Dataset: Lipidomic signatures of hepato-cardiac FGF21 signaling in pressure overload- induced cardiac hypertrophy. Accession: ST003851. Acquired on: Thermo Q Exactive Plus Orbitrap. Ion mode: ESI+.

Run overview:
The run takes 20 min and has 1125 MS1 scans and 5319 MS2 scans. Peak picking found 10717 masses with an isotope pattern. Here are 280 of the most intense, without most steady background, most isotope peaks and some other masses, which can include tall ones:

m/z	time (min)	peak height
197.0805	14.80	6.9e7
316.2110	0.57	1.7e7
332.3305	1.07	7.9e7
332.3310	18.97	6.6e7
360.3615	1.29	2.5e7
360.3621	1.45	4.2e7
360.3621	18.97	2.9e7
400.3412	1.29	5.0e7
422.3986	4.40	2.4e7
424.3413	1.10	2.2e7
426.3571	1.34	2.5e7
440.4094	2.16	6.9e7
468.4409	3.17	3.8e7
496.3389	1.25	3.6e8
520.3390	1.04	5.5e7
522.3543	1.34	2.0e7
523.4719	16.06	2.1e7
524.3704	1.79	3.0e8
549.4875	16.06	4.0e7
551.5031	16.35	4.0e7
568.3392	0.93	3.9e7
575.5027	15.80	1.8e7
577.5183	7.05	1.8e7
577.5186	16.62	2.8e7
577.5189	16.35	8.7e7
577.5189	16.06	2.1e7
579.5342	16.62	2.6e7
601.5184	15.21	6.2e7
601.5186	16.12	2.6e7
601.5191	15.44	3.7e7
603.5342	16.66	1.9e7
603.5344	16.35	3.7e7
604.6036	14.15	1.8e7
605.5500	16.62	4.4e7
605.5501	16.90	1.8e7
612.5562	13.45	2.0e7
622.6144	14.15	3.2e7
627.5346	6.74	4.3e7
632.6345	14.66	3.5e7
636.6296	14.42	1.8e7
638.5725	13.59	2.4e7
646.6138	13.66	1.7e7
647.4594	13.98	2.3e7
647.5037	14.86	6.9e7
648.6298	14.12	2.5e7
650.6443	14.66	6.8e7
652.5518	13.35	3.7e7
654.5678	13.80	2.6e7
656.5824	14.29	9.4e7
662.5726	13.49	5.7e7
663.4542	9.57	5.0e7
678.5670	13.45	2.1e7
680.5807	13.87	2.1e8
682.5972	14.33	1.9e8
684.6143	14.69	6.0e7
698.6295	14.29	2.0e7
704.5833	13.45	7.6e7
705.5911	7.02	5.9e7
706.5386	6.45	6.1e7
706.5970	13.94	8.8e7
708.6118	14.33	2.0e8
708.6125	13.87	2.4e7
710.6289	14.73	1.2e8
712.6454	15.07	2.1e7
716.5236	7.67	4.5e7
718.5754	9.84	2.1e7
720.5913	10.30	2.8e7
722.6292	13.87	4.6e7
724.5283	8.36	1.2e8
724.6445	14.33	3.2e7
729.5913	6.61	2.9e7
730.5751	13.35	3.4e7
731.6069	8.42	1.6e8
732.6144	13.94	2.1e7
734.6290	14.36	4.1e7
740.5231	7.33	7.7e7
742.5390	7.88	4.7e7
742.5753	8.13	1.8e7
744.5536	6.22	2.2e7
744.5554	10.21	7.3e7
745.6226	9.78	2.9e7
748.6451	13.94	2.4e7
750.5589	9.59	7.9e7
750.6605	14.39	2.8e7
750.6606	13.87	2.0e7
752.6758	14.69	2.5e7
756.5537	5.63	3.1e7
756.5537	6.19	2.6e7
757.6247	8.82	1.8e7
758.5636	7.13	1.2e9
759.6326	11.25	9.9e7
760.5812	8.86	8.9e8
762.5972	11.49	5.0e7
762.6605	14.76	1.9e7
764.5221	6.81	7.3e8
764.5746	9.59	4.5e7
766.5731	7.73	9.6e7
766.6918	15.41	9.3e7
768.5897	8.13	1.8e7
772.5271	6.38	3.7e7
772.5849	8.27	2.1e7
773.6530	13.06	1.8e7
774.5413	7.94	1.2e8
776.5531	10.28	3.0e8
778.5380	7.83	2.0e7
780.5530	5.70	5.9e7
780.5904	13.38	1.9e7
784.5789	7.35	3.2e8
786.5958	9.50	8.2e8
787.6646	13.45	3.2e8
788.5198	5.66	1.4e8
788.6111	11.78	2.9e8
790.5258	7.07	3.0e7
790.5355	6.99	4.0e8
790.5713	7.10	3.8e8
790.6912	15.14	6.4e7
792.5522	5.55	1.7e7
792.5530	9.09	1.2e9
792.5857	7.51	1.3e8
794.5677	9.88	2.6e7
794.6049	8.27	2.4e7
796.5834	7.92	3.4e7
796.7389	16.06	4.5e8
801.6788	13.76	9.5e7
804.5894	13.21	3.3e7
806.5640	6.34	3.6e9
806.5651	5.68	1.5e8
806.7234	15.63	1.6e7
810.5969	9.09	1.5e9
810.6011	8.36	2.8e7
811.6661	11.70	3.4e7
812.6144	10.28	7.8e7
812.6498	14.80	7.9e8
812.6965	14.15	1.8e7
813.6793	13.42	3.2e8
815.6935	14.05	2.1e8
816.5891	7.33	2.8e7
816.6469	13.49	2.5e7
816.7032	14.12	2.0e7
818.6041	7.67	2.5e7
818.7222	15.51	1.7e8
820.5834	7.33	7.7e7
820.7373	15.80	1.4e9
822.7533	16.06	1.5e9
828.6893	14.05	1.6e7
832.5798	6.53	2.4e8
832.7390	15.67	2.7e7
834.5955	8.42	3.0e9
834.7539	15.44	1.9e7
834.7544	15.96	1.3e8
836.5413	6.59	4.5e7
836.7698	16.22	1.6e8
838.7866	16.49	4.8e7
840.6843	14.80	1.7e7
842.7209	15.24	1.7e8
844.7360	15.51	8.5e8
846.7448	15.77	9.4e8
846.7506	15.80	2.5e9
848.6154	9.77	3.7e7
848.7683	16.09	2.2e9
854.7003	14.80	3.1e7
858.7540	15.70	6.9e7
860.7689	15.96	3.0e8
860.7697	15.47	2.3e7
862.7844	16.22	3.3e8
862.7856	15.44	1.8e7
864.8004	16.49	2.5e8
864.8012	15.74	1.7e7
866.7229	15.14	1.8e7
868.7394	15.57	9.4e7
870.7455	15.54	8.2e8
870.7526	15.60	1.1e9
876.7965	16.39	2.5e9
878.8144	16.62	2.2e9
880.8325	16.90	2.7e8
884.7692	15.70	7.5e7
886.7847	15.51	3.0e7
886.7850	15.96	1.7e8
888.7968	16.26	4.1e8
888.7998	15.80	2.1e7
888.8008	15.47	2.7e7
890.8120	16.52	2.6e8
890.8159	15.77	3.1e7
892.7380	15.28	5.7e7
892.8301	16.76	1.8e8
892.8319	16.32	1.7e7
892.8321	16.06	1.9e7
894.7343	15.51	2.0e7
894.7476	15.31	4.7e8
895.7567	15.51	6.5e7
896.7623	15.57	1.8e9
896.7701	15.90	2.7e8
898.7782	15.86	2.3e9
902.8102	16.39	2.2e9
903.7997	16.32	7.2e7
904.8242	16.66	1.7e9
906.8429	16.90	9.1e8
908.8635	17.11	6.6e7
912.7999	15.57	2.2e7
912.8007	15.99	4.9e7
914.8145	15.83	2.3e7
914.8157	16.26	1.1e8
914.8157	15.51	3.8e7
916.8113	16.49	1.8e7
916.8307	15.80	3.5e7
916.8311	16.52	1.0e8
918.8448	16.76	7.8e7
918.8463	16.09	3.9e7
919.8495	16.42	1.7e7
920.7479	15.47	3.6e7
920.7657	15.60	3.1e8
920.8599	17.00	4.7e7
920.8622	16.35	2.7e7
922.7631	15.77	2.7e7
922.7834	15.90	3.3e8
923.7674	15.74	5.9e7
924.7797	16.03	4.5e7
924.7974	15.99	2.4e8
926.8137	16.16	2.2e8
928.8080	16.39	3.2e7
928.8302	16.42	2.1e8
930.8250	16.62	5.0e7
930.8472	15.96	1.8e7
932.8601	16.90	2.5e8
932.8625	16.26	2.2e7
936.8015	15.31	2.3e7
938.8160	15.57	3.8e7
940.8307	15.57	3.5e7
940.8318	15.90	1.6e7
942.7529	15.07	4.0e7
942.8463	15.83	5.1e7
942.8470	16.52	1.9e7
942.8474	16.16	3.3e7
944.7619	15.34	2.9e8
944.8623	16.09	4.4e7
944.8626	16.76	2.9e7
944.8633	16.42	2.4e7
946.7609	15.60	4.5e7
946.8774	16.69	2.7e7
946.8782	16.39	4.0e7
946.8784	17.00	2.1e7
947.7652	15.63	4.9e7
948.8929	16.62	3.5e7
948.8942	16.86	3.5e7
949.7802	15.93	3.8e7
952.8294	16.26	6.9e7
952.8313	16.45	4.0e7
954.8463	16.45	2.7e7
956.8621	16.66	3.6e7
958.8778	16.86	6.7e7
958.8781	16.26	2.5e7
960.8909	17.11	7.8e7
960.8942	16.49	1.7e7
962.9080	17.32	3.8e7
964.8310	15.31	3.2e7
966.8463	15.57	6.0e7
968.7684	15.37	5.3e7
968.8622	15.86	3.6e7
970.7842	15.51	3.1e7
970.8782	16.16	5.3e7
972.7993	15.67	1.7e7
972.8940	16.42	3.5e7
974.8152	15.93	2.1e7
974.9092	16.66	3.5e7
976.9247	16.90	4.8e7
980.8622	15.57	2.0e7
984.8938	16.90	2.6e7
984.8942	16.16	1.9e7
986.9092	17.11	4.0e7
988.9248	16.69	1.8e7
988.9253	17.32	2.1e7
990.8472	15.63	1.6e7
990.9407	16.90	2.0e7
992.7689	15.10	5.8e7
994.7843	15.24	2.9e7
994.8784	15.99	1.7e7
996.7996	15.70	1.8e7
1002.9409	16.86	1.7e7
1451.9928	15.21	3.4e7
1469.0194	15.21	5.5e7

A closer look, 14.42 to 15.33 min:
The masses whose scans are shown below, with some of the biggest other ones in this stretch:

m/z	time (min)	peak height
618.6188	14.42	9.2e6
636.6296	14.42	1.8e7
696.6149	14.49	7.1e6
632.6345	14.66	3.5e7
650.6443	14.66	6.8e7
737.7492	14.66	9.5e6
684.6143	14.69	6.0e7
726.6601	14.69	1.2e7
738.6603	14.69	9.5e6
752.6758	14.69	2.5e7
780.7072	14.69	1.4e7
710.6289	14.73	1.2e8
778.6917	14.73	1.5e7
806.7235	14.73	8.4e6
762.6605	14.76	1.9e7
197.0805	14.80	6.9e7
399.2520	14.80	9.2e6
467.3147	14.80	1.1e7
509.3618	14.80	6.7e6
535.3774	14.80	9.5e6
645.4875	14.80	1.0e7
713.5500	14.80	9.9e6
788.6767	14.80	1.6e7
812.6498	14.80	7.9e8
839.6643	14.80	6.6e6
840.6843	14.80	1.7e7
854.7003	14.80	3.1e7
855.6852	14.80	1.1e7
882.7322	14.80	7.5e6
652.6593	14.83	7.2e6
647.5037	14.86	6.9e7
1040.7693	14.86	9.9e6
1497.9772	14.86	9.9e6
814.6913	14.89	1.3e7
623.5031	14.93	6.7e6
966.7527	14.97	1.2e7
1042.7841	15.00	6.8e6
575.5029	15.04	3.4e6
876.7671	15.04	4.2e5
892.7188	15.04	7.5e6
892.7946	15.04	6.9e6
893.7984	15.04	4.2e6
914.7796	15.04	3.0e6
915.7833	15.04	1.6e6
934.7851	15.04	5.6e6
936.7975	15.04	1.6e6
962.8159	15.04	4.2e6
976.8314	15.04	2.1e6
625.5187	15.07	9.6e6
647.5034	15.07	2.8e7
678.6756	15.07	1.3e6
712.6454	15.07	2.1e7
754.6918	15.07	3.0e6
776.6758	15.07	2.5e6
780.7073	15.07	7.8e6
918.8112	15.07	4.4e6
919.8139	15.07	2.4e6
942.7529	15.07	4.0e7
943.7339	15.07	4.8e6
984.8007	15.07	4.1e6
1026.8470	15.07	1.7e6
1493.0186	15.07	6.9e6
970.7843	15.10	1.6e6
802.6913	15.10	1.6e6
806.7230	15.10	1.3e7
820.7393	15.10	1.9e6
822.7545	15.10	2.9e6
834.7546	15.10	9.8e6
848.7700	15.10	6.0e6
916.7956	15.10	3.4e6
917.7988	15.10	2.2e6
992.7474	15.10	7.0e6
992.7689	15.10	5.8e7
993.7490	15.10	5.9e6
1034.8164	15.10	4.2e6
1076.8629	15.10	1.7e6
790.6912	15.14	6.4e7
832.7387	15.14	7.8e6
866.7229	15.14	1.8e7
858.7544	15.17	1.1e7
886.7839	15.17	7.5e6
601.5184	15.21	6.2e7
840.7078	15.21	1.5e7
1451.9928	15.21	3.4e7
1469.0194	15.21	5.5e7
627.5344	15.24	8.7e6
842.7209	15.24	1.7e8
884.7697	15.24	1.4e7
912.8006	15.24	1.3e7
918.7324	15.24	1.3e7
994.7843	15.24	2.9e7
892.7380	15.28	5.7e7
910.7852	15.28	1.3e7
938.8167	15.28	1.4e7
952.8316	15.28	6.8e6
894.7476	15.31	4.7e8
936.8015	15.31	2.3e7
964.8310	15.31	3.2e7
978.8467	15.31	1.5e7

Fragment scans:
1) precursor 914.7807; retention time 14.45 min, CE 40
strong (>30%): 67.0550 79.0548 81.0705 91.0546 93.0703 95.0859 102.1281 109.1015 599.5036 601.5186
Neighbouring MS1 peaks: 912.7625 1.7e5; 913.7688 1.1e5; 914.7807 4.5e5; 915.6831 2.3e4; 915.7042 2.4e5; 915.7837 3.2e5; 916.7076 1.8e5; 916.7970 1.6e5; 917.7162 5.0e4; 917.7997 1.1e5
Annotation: Ion formula probably C57H104NO7+. Confidence 0.88.
Annotated peaks: 67.0550 C5H7+; 79.0548 C6H7+; 81.0705 C6H9+; 91.0546 C7H7+; 93.0703 C7H9+; 95.0859 C7H11+; 109.1015 C8H13+; 599.5036 C39H67O4+; 601.5186 C39H69O4+

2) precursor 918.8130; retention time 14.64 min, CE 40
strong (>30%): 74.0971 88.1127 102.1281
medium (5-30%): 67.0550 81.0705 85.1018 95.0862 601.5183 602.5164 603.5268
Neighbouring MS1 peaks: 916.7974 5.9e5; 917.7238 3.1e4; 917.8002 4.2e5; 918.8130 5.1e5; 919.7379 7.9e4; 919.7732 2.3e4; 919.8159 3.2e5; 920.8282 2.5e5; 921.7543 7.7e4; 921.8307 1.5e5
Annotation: By mass alone: 102.1281 C6H16N+, 95.0862 C7H11+, 88.1127 C5H14N+, 85.1018 C6H13+, 81.0705 C6H9+, 74.0971 C4H12N+, 67.0550 C5H7+. No confident formula. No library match.

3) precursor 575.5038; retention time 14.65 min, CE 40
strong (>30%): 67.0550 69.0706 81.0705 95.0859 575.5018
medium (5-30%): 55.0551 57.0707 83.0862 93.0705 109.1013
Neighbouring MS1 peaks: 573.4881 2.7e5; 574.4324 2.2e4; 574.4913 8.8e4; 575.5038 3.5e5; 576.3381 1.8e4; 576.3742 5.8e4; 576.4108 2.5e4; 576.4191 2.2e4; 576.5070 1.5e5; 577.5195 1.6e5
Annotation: C37H67O4+; most likely C37H68O5 as [M+H-H2O]+. No structure assigned. Confidence 0.93. Likely class: Glycerolipids.
Annotated peaks: 55.0551 C4H7+; 57.0707 C4H9+; 67.0550 C5H7+; 69.0706 C5H9+; 81.0705 C6H9+; 83.0862 C6H11+; 93.0705 C7H9+; 95.0859 C7H11+; 109.1013 C8H13+; 575.5018 C37H67O4+ (precursor)

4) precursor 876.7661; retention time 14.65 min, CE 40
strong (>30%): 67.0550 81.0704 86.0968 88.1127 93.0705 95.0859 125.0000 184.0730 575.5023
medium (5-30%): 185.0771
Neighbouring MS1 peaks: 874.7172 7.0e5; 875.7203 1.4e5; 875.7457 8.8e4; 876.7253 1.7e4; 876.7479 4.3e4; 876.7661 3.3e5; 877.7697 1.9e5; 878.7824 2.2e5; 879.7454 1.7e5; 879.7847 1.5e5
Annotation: By mass alone: 95.0859 C7H11+, 93.0705 C7H9+, 88.1127 C5H14N+, 86.0968 C5H12N+, 81.0704 C6H9+, 67.0550 C5H7+. No confident formula. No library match.

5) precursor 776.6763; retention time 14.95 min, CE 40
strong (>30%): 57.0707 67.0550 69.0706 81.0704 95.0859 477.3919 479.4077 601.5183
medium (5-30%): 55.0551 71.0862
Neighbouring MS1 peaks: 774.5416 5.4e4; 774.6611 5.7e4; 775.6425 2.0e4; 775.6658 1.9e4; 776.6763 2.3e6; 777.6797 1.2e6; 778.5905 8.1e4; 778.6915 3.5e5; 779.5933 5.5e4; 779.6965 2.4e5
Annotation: Level 3: TG 45:3 | C48H86O6 | [M+NH4]+.
Annotated peaks: 55.0551 C4H7+; 57.0707 C4H9+; 67.0550 C5H7+; 69.0706 C5H9+; 71.0862 C5H11+; 81.0704 C6H9+; 95.0859 C7H11+; 601.5183 C39H69O4+

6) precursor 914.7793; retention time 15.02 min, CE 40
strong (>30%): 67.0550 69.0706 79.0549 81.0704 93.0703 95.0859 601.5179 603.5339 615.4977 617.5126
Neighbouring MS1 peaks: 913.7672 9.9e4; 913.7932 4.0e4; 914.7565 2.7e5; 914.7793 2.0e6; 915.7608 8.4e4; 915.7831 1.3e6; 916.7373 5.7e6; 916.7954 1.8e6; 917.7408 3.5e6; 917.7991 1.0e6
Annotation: Ion formula probably C57H104NO7+.
Annotated peaks: 67.0550 C5H7+; 69.0706 C5H9+; 79.0549 C6H7+; 81.0704 C6H9+; 93.0703 C7H9+; 95.0859 C7H11+; 601.5179 C39H69O4+; 603.5339 C39H71O4+; 615.4977 C39H67O5+; 617.5126 C39H69O5+

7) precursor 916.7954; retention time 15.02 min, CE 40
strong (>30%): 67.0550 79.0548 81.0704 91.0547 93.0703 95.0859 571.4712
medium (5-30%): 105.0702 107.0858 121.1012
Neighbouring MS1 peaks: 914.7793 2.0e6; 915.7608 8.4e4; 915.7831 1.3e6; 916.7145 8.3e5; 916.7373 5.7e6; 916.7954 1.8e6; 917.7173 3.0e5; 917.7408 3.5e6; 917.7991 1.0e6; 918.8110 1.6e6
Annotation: Ion formula probably C57H106NO7+. Confidence 0.74. The spectrum may be mixed.
Annotated peaks: 67.0550 C5H7+; 79.0548 C6H7+; 81.0704 C6H9+; 91.0547 C7H7+; 93.0703 C7H9+; 95.0859 C7H11+; 105.0702 C8H9+; 107.0858 C8H11+; 121.1012 C9H13+; 571.4712 C37H63O4+

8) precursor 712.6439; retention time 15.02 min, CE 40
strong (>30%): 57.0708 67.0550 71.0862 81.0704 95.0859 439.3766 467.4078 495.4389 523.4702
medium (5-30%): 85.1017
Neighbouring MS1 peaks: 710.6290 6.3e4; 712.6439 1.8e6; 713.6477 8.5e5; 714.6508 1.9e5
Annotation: [M+NH4]+ of TG 40:0, C43H82O6 (rule-based lipid annotation). Sum composition; the individual chains are not resolved.
Annotated peaks: 57.0708 C4H9+; 67.0550 C5H7+; 71.0862 C5H11+; 81.0704 C6H9+; 85.1017 C6H13+; 95.0859 C7H11+

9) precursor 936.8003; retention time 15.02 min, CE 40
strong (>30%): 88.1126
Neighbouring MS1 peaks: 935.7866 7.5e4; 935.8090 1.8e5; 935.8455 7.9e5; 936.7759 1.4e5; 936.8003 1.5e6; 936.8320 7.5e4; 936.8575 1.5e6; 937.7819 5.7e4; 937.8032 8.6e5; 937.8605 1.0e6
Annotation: Ion formula probably C60H106NO6+. Confidence 0.83. The spectrum may be mixed.

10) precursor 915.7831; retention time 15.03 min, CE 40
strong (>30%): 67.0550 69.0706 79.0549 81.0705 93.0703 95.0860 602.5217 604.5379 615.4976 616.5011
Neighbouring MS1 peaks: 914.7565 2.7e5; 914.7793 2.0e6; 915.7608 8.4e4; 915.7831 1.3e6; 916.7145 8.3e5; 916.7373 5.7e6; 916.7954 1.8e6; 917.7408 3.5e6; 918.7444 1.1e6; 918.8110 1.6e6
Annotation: Ion formula probably C57H104NO7+.

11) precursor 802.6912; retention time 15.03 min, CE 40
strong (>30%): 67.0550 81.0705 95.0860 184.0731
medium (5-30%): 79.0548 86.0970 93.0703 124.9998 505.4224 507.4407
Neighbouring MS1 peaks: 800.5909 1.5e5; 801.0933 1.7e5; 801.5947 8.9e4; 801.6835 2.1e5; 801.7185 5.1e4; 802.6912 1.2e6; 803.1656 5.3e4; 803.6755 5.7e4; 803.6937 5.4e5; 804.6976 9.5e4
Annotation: The ion is best explained as C50H92NO6+.
Annotated peaks: 67.0550 C5H7+; 79.0548 C6H7+; 81.0705 C6H9+; 86.0970 C5H12N+; 93.0703 C7H9+; 95.0860 C7H11+; 507.4407 C32H59O4+

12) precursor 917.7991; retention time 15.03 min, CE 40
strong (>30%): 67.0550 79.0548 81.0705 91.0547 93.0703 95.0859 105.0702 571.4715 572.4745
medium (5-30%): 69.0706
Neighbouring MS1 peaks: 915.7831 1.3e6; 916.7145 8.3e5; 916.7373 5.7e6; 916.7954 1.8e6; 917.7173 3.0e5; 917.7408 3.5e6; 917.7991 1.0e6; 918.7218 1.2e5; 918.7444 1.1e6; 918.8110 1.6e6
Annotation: Ion formula probably C57H106NO7+. What was isolated is the M+1 isotope of that ion. Confidence 0.72. The spectrum may be mixed.

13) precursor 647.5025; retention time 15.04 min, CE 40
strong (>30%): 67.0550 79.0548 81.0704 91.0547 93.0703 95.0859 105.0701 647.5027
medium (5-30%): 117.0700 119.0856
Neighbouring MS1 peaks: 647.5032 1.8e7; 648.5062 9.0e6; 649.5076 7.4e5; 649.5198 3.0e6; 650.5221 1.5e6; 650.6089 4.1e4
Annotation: C43H67O4+; most likely C43H68O5 as [M+H-H2O]+. No structure assigned. Confidence 0.88.
Annotated peaks: 67.0550 C5H7+; 79.0548 C6H7+; 81.0704 C6H9+; 91.0547 C7H7+; 93.0703 C7H9+; 95.0859 C7H11+; 105.0701 C8H9+; 117.0700 C9H9+; 119.0856 C9H11+; 647.5027 C43H67O4+ (precursor)

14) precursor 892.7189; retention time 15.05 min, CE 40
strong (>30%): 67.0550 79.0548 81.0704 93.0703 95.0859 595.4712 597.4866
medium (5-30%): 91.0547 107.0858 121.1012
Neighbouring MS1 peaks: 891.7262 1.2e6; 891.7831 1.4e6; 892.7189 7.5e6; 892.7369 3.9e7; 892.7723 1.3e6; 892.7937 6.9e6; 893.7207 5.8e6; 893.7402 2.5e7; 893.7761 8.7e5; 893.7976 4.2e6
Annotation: By mass alone: 121.1012 C9H13+, 107.0858 C8H11+, 95.0859 C7H11+, 93.0703 C7H9+, 91.0547 C7H7+, 81.0704 C6H9+, 79.0548 C6H7+, 67.0550 C5H7+. No confident formula. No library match. The spectrum may be mixed.

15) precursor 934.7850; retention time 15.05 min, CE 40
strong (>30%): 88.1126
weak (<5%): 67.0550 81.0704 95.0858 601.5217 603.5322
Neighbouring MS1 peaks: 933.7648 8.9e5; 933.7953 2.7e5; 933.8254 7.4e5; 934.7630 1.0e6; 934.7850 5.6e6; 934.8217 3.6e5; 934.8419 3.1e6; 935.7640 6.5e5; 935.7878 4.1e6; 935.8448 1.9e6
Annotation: Ion formula probably C60H104NO6+. Confidence 0.79.

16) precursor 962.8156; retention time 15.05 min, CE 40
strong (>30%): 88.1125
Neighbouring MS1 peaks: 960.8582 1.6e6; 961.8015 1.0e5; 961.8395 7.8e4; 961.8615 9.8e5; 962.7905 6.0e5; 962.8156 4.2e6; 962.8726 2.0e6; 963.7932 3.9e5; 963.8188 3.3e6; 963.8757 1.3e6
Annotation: Ion formula probably C62H108NO6+. Confidence 0.79.

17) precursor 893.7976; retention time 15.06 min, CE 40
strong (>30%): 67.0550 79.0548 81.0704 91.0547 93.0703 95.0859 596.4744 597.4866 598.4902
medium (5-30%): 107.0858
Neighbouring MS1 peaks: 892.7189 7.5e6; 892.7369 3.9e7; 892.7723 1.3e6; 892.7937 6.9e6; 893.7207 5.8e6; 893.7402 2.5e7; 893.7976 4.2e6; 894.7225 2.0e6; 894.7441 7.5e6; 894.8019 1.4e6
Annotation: By mass alone: 107.0858 C8H11+, 95.0859 C7H11+, 93.0703 C7H9+, 91.0547 C7H7+, 81.0704 C6H9+, 79.0548 C6H7+, 67.0550 C5H7+. No confident formula. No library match. The spectrum may be mixed.

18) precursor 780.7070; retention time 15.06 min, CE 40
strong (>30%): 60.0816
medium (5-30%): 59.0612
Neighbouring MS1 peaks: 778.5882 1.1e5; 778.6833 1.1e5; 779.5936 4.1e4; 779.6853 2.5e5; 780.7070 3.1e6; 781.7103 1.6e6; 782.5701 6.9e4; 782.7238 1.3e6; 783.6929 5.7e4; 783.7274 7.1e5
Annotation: Ion formula probably C48H94NO6+. Confidence 0.54.

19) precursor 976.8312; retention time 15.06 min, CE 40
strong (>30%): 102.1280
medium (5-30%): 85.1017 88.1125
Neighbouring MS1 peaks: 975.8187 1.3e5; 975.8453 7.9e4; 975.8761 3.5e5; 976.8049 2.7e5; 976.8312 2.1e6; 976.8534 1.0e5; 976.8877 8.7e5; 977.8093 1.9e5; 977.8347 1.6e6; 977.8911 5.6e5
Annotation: Ion formula probably C63H110NO6+. Confidence 0.83.
Annotated peaks: 85.1017 C6H13+

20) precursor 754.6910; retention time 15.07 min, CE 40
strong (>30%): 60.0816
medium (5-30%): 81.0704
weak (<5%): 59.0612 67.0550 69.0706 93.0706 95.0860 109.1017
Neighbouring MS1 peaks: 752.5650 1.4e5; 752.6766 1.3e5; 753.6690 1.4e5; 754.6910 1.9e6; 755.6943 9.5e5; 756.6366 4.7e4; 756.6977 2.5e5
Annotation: Ion formula probably C46H92NO6+. Confidence 0.68.
Annotated peaks: 81.0704 C6H9+; 95.0860 C7H11+

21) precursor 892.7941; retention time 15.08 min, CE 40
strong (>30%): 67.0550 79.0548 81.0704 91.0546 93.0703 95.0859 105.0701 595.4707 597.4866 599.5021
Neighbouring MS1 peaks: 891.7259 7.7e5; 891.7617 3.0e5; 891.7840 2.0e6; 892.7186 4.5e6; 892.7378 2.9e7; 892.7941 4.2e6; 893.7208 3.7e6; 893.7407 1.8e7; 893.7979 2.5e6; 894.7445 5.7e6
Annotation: Ion formula probably C55H106NO7+. The spectrum may be mixed.
Annotated peaks: 67.0550 C5H7+; 79.0548 C6H7+; 81.0704 C6H9+; 91.0546 C7H7+; 93.0703 C7H9+; 95.0859 C7H11+; 105.0701 C8H9+

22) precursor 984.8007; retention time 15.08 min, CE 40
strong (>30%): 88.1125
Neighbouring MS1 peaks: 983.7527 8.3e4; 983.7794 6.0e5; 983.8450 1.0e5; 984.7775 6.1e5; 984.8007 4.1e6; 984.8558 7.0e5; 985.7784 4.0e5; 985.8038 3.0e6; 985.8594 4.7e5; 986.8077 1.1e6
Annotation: Ion formula probably C64H106NO6+. A better scan would help confirm this. Confidence 0.81.

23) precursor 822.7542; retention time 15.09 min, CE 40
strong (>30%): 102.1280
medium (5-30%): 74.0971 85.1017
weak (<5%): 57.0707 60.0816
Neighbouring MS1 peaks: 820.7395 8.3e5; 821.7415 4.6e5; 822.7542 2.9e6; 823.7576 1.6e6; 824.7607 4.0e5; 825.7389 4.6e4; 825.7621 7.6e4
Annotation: Ion formula probably C51H100NO6+. Confidence 0.84.
Annotated peaks: 57.0707 C4H9+; 85.1017 C6H13+

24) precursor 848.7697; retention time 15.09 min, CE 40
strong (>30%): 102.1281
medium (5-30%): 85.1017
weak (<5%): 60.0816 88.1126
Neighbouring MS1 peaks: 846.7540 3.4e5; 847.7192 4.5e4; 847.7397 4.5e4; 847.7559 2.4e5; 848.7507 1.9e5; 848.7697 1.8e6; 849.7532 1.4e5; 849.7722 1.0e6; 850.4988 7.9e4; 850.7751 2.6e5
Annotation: Ion formula C53H102NO6+; adduct and structure open. Confidence 0.95.
Annotated peaks: 85.1017 C6H13+

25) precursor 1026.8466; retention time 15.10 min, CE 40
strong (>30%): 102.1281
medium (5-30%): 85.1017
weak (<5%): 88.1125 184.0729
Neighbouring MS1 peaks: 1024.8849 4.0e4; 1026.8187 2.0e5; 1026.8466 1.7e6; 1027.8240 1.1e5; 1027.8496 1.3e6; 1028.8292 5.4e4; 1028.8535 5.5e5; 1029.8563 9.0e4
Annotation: By mass alone: 102.1281 C6H16N+, 85.1017 C6H13+. No confident formula. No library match.

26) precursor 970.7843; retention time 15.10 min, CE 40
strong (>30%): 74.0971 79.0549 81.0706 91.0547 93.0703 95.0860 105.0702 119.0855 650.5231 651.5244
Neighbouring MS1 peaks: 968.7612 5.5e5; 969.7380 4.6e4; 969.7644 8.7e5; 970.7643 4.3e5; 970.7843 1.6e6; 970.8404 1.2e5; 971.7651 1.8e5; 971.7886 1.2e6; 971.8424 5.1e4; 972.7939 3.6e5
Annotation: Ion formula C63H104NO6+; adduct and structure open. Confidence 0.94. Likely class: Glycerolipids.
Annotated peaks: 79.0549 C6H7+; 81.0706 C6H9+; 91.0547 C7H7+; 93.0703 C7H9+; 95.0860 C7H11+; 105.0702 C8H9+; 119.0855 C9H11+; 651.5244 C42H69NO4+•

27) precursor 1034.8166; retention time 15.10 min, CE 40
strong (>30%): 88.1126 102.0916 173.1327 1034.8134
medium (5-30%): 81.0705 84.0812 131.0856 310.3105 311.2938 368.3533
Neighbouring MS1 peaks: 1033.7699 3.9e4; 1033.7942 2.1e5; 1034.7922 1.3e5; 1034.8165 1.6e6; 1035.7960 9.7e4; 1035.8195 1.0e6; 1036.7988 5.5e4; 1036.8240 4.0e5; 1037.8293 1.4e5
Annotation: By mass alone: 173.1327 C13H17+, 131.0856 C10H11+, 88.1126 C5H14N+, 84.0812 C5H10N+, 81.0705 C6H9+. No confident formula. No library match.

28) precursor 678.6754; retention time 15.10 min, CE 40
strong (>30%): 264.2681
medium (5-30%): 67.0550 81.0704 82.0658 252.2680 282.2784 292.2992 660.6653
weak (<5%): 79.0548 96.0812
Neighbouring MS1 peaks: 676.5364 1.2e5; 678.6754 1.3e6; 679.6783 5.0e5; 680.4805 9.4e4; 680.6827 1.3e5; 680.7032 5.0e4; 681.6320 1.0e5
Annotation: [M+H]+ of Cer 18:1;O2/26:0, C44H87NO3 (rule-based lipid annotation).
Annotated peaks: 67.0550 C5H7+; 79.0548 C6H7+; 81.0704 C6H9+; 82.0658 C5H8N+; 96.0812 C6H10N+; 252.2680 C17H34N+; 264.2681 C18H34N+; 282.2784 C18H36NO+; 292.2992 C20H38N+; 660.6653 C44H86NO2+

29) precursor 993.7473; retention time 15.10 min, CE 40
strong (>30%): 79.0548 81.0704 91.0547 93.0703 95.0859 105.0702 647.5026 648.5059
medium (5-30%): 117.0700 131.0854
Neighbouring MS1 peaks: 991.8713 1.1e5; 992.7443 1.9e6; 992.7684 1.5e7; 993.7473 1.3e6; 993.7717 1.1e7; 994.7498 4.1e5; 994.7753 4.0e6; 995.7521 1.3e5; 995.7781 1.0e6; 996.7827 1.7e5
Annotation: By mass alone: 131.0854 C10H11+, 117.0700 C9H9+, 105.0702 C8H9+, 95.0859 C7H11+, 93.0703 C7H9+, 91.0547 C7H7+, 81.0704 C6H9+, 79.0548 C6H7+. No confident formula. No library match. The spectrum may be mixed.

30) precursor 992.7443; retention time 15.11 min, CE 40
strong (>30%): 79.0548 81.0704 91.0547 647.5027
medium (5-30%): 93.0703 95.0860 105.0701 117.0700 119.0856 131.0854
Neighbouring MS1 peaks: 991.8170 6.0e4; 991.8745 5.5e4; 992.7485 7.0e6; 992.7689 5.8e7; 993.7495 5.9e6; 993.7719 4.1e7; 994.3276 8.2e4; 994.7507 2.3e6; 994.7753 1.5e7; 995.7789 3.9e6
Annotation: By mass alone: 131.0854 C10H11+, 119.0856 C9H11+, 117.0700 C9H9+, 105.0701 C8H9+, 95.0860 C7H11+, 93.0703 C7H9+, 91.0547 C7H7+, 81.0704 C6H9+, 79.0548 C6H7+. No confident formula. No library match. The spectrum may be mixed.

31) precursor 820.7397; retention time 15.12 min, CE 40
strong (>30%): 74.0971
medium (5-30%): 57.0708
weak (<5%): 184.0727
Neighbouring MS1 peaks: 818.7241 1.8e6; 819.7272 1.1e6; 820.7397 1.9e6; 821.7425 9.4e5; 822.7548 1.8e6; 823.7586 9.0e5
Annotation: Ion formula probably C51H98NO6+. This spectrum alone may not be enough to confirm it. Confidence 0.70.
Annotated peaks: 57.0708 C4H9+

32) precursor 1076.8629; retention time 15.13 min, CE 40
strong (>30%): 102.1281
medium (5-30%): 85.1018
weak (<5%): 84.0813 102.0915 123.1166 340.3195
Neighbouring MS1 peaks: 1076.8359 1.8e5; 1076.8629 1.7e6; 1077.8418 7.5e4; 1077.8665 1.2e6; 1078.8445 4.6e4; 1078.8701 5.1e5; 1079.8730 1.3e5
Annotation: By mass alone: 102.1281 C6H16N+, 85.1018 C6H13+. No confident formula. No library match.

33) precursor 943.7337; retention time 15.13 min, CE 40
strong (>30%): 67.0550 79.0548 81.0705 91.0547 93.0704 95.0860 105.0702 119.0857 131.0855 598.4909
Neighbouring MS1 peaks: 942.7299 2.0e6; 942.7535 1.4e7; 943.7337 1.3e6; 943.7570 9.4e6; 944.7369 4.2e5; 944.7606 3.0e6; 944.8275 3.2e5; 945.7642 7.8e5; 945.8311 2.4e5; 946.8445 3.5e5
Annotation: By mass alone: 131.0855 C10H11+, 119.0857 C9H11+, 105.0702 C8H9+, 95.0860 C7H11+, 93.0704 C7H9+, 91.0547 C7H7+, 81.0705 C6H9+, 79.0548 C6H7+, 67.0550 C5H7+. No confident formula. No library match. The spectrum may be mixed.

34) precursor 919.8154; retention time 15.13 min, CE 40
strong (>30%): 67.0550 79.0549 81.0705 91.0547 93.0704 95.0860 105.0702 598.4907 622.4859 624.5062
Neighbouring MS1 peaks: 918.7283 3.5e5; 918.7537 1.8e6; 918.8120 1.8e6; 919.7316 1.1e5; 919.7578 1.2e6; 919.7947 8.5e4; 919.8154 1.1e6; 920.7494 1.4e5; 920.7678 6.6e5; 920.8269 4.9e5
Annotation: By mass alone: 105.0702 C8H9+, 95.0860 C7H11+, 93.0704 C7H9+, 91.0547 C7H7+, 81.0705 C6H9+, 79.0549 C6H7+, 67.0550 C5H7+. No confident formula. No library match. The spectrum may be mixed.

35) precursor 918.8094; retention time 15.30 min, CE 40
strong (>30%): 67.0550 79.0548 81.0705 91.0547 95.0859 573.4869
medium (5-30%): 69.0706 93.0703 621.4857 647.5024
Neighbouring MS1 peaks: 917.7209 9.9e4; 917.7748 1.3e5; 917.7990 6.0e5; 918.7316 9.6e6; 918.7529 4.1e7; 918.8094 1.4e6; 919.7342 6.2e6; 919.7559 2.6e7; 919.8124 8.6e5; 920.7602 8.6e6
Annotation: C57H108NO7+; most likely C57H104O7 as [M+NH4]+. No structure assigned. Confidence 0.77. The spectrum may be mixed.
Annotated peaks: 67.0550 C5H7+; 69.0706 C5H9+; 79.0548 C6H7+; 81.0705 C6H9+; 91.0547 C7H7+; 93.0703 C7H9+; 95.0859 C7H11+; 573.4869 C37H65O4+

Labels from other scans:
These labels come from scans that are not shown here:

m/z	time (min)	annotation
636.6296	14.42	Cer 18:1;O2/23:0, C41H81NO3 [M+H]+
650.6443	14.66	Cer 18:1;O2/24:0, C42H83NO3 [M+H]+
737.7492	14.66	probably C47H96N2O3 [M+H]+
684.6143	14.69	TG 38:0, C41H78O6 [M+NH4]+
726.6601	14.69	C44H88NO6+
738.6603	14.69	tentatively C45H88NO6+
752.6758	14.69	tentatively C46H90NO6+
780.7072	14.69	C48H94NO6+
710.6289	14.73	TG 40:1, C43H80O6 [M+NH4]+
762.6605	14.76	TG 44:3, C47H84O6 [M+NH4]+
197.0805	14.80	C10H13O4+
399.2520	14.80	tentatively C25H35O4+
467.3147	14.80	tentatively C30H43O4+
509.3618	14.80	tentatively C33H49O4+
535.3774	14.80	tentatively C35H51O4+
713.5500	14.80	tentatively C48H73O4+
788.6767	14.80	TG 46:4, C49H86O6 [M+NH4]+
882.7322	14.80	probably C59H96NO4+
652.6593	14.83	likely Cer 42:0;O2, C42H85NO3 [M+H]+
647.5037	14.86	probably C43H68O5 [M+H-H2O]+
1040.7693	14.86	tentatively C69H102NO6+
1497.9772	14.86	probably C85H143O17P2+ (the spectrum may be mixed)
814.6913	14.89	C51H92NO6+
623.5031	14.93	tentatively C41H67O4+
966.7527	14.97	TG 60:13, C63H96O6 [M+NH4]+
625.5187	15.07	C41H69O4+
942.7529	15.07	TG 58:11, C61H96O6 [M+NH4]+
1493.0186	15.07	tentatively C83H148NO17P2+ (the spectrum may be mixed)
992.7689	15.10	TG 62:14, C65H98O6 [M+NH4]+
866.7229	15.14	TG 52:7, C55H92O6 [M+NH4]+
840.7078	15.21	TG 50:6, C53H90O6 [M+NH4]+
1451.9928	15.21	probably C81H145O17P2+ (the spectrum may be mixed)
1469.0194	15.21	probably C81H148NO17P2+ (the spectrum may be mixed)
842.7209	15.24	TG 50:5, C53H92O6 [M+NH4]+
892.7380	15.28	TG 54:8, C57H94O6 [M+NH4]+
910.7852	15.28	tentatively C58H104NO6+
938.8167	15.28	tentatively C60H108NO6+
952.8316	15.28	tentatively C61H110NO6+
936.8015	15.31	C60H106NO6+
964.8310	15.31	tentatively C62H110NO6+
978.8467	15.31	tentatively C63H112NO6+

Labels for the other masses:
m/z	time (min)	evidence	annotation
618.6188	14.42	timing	probably [M+H-H2O]+ of the molecule that gives 636.6296 (Cer 18:1;O2/23:0)
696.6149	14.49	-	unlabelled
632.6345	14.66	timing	probably [M+H-H2O]+ of the molecule that gives 650.6443 (Cer 18:1;O2/24:0)
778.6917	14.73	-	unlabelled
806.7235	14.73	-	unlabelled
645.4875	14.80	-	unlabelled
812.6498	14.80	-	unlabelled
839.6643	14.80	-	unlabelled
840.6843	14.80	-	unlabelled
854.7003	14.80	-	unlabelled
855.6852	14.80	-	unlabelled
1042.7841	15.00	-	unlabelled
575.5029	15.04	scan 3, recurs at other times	probably C37H68O5 [M+H-H2O]+ (perhaps background, or a peak's tail)
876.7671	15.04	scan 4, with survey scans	probably an isotope peak of 875.7689
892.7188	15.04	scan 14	unlabelled
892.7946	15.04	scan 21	tentatively C55H106NO7+ (the spectrum may be mixed)
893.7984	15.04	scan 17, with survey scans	probably an isotope peak of 892.7946
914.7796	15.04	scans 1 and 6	tentatively C57H104NO7+
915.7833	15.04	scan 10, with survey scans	probably an isotope peak of 914.7796
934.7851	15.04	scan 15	tentatively C60H104NO6+
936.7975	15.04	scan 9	tentatively C60H106NO6+ (the spectrum may be mixed)
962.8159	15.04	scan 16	tentatively C62H108NO6+
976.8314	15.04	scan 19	tentatively C63H110NO6+
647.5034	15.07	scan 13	probably C43H68O5 [M+H-H2O]+
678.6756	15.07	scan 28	Cer 18:1;O2/26:0, C44H87NO3 [M+H]+
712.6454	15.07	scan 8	TG 40:0, C43H82O6 [M+NH4]+
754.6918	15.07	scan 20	tentatively C46H92NO6+
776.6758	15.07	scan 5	TG 45:3, C48H86O6 [M+NH4]+
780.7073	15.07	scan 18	tentatively C48H94NO6+
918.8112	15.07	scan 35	probably C57H104O7 [M+NH4]+ (the spectrum may be mixed)
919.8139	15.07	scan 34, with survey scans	probably an isotope peak of 918.8112
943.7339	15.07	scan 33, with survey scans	probably an isotope peak of 942.7313
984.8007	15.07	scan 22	tentatively C64H106NO6+
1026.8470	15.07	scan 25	unlabelled
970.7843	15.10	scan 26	C63H104NO6+
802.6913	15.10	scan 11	C50H92NO6+
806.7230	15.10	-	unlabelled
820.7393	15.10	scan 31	tentatively C51H98NO6+
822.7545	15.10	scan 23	tentatively C51H100NO6+
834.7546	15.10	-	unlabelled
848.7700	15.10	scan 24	C53H102NO6+
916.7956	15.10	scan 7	tentatively C57H106NO7+ (the spectrum may be mixed)
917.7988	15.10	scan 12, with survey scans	probably an isotope peak of 916.7956
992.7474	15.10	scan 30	unlabelled
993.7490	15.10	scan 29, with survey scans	probably an isotope peak of 992.7474
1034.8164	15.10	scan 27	unlabelled
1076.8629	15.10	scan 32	unlabelled
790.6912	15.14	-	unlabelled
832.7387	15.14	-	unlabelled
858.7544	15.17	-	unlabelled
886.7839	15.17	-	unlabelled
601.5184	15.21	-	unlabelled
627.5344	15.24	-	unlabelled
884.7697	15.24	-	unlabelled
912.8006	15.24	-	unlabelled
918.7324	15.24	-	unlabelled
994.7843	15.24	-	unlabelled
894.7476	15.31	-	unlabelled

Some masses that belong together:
- At 14.42 min, 2 masses probably come from one molecule, Cer 18:1;O2/23:0 (C41H81NO3): 636.6296 [M+H]+ and 618.6188 [M+H-H2O]+.
- At 14.66 min, 2 masses probably come from one molecule, Cer 18:1;O2/24:0 (C42H83NO3): 650.6443 [M+H]+ and 632.6345 [M+H-H2O]+.